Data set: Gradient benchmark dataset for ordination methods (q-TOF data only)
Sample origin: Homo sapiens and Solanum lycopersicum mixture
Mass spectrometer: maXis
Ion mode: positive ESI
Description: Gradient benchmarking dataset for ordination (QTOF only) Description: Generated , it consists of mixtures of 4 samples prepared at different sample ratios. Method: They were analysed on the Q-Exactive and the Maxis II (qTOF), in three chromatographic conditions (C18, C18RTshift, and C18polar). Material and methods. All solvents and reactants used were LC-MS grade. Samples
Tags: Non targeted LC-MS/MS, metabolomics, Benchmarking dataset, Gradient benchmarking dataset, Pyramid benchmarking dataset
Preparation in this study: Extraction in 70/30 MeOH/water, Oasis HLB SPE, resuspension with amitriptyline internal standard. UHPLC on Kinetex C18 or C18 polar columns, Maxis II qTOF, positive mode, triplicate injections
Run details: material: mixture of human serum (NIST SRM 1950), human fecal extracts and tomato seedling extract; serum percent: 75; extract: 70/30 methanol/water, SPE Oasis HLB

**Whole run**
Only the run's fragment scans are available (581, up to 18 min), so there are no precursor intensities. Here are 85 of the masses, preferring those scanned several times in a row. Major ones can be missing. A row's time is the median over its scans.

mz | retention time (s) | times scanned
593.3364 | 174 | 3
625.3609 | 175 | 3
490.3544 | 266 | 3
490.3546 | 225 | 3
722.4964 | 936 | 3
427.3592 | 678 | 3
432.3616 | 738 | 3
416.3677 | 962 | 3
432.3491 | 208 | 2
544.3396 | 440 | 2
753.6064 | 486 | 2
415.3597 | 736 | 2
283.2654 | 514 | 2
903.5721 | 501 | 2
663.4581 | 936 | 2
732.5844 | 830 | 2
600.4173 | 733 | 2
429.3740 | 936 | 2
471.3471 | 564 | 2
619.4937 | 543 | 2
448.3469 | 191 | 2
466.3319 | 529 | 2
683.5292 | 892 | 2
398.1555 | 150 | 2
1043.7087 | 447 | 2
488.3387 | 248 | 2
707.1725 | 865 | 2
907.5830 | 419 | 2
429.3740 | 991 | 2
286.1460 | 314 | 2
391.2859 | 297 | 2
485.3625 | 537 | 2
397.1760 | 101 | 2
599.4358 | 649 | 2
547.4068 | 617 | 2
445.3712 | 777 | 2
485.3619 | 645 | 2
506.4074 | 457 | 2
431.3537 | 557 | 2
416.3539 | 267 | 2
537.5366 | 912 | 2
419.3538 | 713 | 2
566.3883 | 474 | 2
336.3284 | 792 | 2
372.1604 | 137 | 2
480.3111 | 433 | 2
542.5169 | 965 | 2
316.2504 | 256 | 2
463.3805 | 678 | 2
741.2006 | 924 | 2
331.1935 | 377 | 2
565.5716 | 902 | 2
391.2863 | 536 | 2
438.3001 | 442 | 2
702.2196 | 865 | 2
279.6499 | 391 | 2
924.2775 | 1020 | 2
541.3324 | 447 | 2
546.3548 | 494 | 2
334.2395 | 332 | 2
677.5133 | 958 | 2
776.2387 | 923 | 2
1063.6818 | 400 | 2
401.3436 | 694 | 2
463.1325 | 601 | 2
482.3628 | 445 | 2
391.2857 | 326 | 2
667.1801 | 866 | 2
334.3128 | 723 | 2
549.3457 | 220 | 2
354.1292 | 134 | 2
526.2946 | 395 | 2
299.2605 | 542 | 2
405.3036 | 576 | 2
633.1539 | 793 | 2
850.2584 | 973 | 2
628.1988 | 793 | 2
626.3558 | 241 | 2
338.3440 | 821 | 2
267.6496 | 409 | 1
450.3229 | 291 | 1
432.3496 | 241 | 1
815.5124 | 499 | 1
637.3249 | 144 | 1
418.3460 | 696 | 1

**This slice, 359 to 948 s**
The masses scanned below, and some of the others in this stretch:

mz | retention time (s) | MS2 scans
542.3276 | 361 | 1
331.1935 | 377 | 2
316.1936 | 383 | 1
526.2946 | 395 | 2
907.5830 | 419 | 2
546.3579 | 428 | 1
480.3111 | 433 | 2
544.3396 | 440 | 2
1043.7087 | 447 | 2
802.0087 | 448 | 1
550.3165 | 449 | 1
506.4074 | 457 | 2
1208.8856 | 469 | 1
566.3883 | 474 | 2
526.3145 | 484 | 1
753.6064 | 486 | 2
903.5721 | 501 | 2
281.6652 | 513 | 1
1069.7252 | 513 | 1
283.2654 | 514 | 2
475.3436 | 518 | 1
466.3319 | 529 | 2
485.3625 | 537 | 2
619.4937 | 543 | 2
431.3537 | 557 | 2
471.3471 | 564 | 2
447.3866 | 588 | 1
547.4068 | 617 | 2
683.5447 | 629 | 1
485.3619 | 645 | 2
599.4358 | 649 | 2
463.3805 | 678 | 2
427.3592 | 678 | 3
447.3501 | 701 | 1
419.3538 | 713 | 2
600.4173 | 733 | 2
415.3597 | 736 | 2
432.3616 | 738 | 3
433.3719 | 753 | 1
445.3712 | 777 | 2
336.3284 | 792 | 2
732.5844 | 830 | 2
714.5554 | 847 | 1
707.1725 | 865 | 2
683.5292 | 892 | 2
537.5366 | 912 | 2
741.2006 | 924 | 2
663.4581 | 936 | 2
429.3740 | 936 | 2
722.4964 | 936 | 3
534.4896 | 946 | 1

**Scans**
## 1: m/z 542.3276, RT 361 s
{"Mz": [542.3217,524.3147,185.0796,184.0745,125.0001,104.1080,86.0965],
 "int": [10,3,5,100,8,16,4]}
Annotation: Fragments are those of a lysophosphatidylcholine. Mass fits LPC 20:5, C28H48NO7P, as [M+H]+. The chain is known only by its carbons and double bonds.
Annotated peaks:
  542.3217 = C28H49NO7P+ precursor
  184.0745 = C5H15NO4P+
  125.0001 = C2H6O4P+
  104.1080 = C5H14NO+

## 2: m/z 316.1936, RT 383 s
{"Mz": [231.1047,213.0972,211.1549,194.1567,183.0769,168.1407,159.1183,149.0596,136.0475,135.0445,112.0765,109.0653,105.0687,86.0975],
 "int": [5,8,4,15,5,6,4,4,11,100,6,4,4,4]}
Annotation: Tentative composition C19H26NO3+. This scan alone may not settle the call. (p = 0.86).
Annotated peaks:
  135.0445 = C8H7O2+
  112.0765 = C6H10NO+

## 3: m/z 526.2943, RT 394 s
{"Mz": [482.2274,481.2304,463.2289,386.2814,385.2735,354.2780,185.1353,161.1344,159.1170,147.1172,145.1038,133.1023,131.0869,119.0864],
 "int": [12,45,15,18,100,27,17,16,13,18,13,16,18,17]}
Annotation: Lipid: LPE 22:6 (C27H44NO7P, [M+H]+).
Annotated peaks:
  463.2289 = C25H36O6P+
  161.1344 = C12H17+
  159.1170 = C12H15+
  147.1172 = C11H15+
  133.1023 = C10H13+
  131.0869 = C10H11+
  119.0864 = C9H11+

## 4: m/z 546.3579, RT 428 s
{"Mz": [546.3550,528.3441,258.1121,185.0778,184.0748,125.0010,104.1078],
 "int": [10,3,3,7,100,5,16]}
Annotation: lysophosphatidylcholine; LPC 20:3; C28H52NO7P; [M+H]+.
Annotated peaks:
  546.3550 = C28H53NO7P+ precursor
  184.0748 = C5H15NO4P+
  125.0010 = C2H6O4P+
  104.1078 = C5H14NO+

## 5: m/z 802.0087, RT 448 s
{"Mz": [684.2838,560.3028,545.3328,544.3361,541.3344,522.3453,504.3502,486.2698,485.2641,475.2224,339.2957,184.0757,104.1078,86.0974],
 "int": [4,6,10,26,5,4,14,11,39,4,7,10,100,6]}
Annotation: Fragments with one fitting formula: 104.1078 C5H14NO+, 86.0974 C5H12N+.

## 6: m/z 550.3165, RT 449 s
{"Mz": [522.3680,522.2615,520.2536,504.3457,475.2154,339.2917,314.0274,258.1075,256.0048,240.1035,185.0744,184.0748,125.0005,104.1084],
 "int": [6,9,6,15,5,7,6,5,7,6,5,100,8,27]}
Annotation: The ion is C26H49NO9P+. (p = 0.95). Class: Glycerophospholipids.
Annotated peaks:
  339.2917 = C21H39O3+
  240.1035 = C15H14NO2+
  184.0748 = C5H15NO4P+
  125.0005 = C2H6O4P+
  104.1084 = C5H14NO+

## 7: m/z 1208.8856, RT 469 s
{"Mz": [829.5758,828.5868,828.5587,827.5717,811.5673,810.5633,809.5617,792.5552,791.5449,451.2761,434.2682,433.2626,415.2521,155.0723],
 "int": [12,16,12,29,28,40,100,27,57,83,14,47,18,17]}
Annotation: Tentative composition C59H114N15O11+. (p = 0.50).
Annotated peaks:
  809.5617 = C34H73N12O10+
  155.0723 = C8H11O3+

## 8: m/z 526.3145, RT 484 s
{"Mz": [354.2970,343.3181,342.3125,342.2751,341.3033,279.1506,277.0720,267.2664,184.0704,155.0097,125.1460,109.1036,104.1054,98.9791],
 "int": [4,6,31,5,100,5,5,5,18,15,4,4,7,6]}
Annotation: Tentative composition C24H49NO9P+. This scan alone may not settle the call.

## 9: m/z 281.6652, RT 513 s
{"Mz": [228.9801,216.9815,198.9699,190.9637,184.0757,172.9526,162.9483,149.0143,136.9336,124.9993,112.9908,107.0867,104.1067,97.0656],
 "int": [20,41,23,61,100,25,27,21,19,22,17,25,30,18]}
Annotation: Unknown.

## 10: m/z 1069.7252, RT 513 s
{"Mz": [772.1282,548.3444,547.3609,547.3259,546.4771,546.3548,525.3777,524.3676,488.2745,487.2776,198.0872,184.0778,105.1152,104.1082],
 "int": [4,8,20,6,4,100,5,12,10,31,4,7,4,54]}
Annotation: The ion is C52H108N2NaO14P2+. Much of the strong signal is not assigned to this ion.

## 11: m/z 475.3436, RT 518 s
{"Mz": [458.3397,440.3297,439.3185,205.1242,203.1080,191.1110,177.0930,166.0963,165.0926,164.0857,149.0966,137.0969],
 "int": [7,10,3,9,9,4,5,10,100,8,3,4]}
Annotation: The ion is C29H47O5+. (p = 0.95). Class: Prenol lipids.
Annotated peaks:
  440.3297 = C29H44O3+•
  205.1242 = C13H17O2+
  203.1080 = C13H15O2+
  177.0930 = C11H13O2+
  165.0926 = C10H13O2+
  137.0969 = C9H13O+

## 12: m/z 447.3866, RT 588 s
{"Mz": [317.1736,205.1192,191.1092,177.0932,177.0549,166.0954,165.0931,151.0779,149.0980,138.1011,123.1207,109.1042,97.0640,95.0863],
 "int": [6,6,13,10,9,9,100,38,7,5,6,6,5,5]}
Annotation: Fragments with one fitting formula: 165.0931 C10H13O2+, 149.0980 C10H13O+.

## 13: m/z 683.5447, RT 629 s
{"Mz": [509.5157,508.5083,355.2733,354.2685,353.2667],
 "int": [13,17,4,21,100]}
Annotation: The ion is C38H76NaO8+. (p = 0.92).
Annotated peaks:
  353.2667 = C19H38NaO4+

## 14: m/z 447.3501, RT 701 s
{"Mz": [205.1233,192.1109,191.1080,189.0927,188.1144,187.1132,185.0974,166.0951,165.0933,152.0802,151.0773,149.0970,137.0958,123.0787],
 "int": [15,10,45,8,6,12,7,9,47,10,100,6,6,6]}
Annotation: C28H47O4+; most likely C28H46O4 as [M+H]+. No structure assigned. (p = 0.93). Class: Prenol lipids.
Candidates for C28H46O4 [M+H]+, with the chance of each:
  13'-Carboxy-gamma-tocopherol, Cc1c(O)cc2c(c1C)OC(C)(CCCC(C)CCCC(C)CCCC(C)C(=O)O)CC2, p=0.53
  CC1=C(C)C(=O)C(CCC(C)CCCC(C)CCCC(C)CCCC(C)C(=O)O)=CC1=O, p=0.11
  COc1cc(C)c2c(c1)CCC(C)(CCCC(C)CCCC(C)CCCC(C)C(=O)O)O2, p=0.03
  something else, p=0.33
Annotated peaks:
  205.1233 = C13H17O2+
  191.1080 = C12H15O2+
  189.0927 = C12H13O2+
  187.1132 = C13H15O+
  185.0974 = C13H13O+
  151.0773 = C9H11O2+
  149.0970 = C10H13O+

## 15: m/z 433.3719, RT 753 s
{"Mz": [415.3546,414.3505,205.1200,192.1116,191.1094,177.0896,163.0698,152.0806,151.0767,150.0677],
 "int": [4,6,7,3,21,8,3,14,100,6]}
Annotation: Ranked ion formulas (unconfirmed): C28H49O3+, score 0.14.

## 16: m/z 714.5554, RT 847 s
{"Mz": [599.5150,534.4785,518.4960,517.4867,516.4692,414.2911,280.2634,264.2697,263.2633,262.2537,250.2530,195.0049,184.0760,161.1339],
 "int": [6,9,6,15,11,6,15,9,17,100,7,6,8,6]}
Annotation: Lipid HexCer 34:2;O3 (C40H75NO9, [M+H]+); chains and positions are not fixed. (p = 1.00).
Annotated peaks:
  534.4785 = C30H64NO6+
  518.4960 = C34H64NO2+
  517.4867 = C31H65O5+
  264.2697 = C18H34N+
  262.2537 = C18H32N+
  184.0760 = C12H10NO+
  161.1339 = C12H17+

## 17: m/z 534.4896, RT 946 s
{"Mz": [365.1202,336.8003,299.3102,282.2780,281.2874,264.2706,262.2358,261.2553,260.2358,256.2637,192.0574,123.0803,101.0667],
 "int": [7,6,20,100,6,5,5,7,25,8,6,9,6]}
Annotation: The ion is C34H64NO3+.

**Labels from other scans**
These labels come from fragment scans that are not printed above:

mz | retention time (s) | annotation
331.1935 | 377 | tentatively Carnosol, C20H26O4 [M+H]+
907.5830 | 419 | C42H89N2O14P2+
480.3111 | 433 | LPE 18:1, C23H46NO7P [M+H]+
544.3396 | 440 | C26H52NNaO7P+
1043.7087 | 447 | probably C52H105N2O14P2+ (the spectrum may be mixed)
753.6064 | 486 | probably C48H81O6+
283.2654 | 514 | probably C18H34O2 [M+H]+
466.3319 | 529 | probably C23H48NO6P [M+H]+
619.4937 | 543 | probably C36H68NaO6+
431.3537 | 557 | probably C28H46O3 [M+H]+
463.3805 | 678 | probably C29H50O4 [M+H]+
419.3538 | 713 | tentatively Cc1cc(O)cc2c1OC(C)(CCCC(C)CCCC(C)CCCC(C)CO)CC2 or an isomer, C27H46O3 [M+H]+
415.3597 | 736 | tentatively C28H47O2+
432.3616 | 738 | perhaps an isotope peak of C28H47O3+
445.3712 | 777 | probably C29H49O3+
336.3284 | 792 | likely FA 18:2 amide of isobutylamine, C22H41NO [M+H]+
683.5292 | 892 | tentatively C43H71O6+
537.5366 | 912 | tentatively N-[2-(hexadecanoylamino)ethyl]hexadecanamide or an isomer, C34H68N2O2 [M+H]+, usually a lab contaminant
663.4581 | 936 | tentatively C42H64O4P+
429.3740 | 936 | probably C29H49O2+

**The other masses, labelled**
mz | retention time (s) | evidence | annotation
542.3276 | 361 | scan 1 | LPC 20:5, C28H48NO7P [M+H]+
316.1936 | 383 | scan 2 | tentatively C19H26NO3+
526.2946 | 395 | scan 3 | LPE 22:6, C27H44NO7P [M+H]+
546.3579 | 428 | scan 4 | LPC 20:3, C28H52NO7P [M+H]+
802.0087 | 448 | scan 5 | no label
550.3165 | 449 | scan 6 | C26H49NO9P+
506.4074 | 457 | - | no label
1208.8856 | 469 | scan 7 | tentatively C59H114N15O11+
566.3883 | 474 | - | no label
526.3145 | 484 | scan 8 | tentatively C24H49NO9P+
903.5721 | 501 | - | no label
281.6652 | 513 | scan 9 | no label
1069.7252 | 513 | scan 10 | probably C52H108N2NaO14P2+ (the spectrum may be mixed)
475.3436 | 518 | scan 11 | C29H47O5+
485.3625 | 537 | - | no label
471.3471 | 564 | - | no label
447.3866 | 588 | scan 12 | no label
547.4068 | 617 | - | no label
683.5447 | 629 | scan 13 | C38H76NaO8+
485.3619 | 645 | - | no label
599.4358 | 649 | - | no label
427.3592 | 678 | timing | probably [M+H-2H2O]+ of the molecule that gives 463.3805 (C29H50O4)
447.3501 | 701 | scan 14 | probably C28H46O4 [M+H]+
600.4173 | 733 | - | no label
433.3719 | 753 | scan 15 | no label
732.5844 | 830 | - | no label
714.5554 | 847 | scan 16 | HexCer 34:2;O3, C40H75NO9 [M+H]+
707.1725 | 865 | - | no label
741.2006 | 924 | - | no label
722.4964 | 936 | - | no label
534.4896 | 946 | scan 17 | probably C34H64NO3+

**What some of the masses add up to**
- At 678 s, 2 masses probably come from one molecule, C29H50O4: 463.3805 [M+H]+ and 427.3592 [M+H-2H2O]+.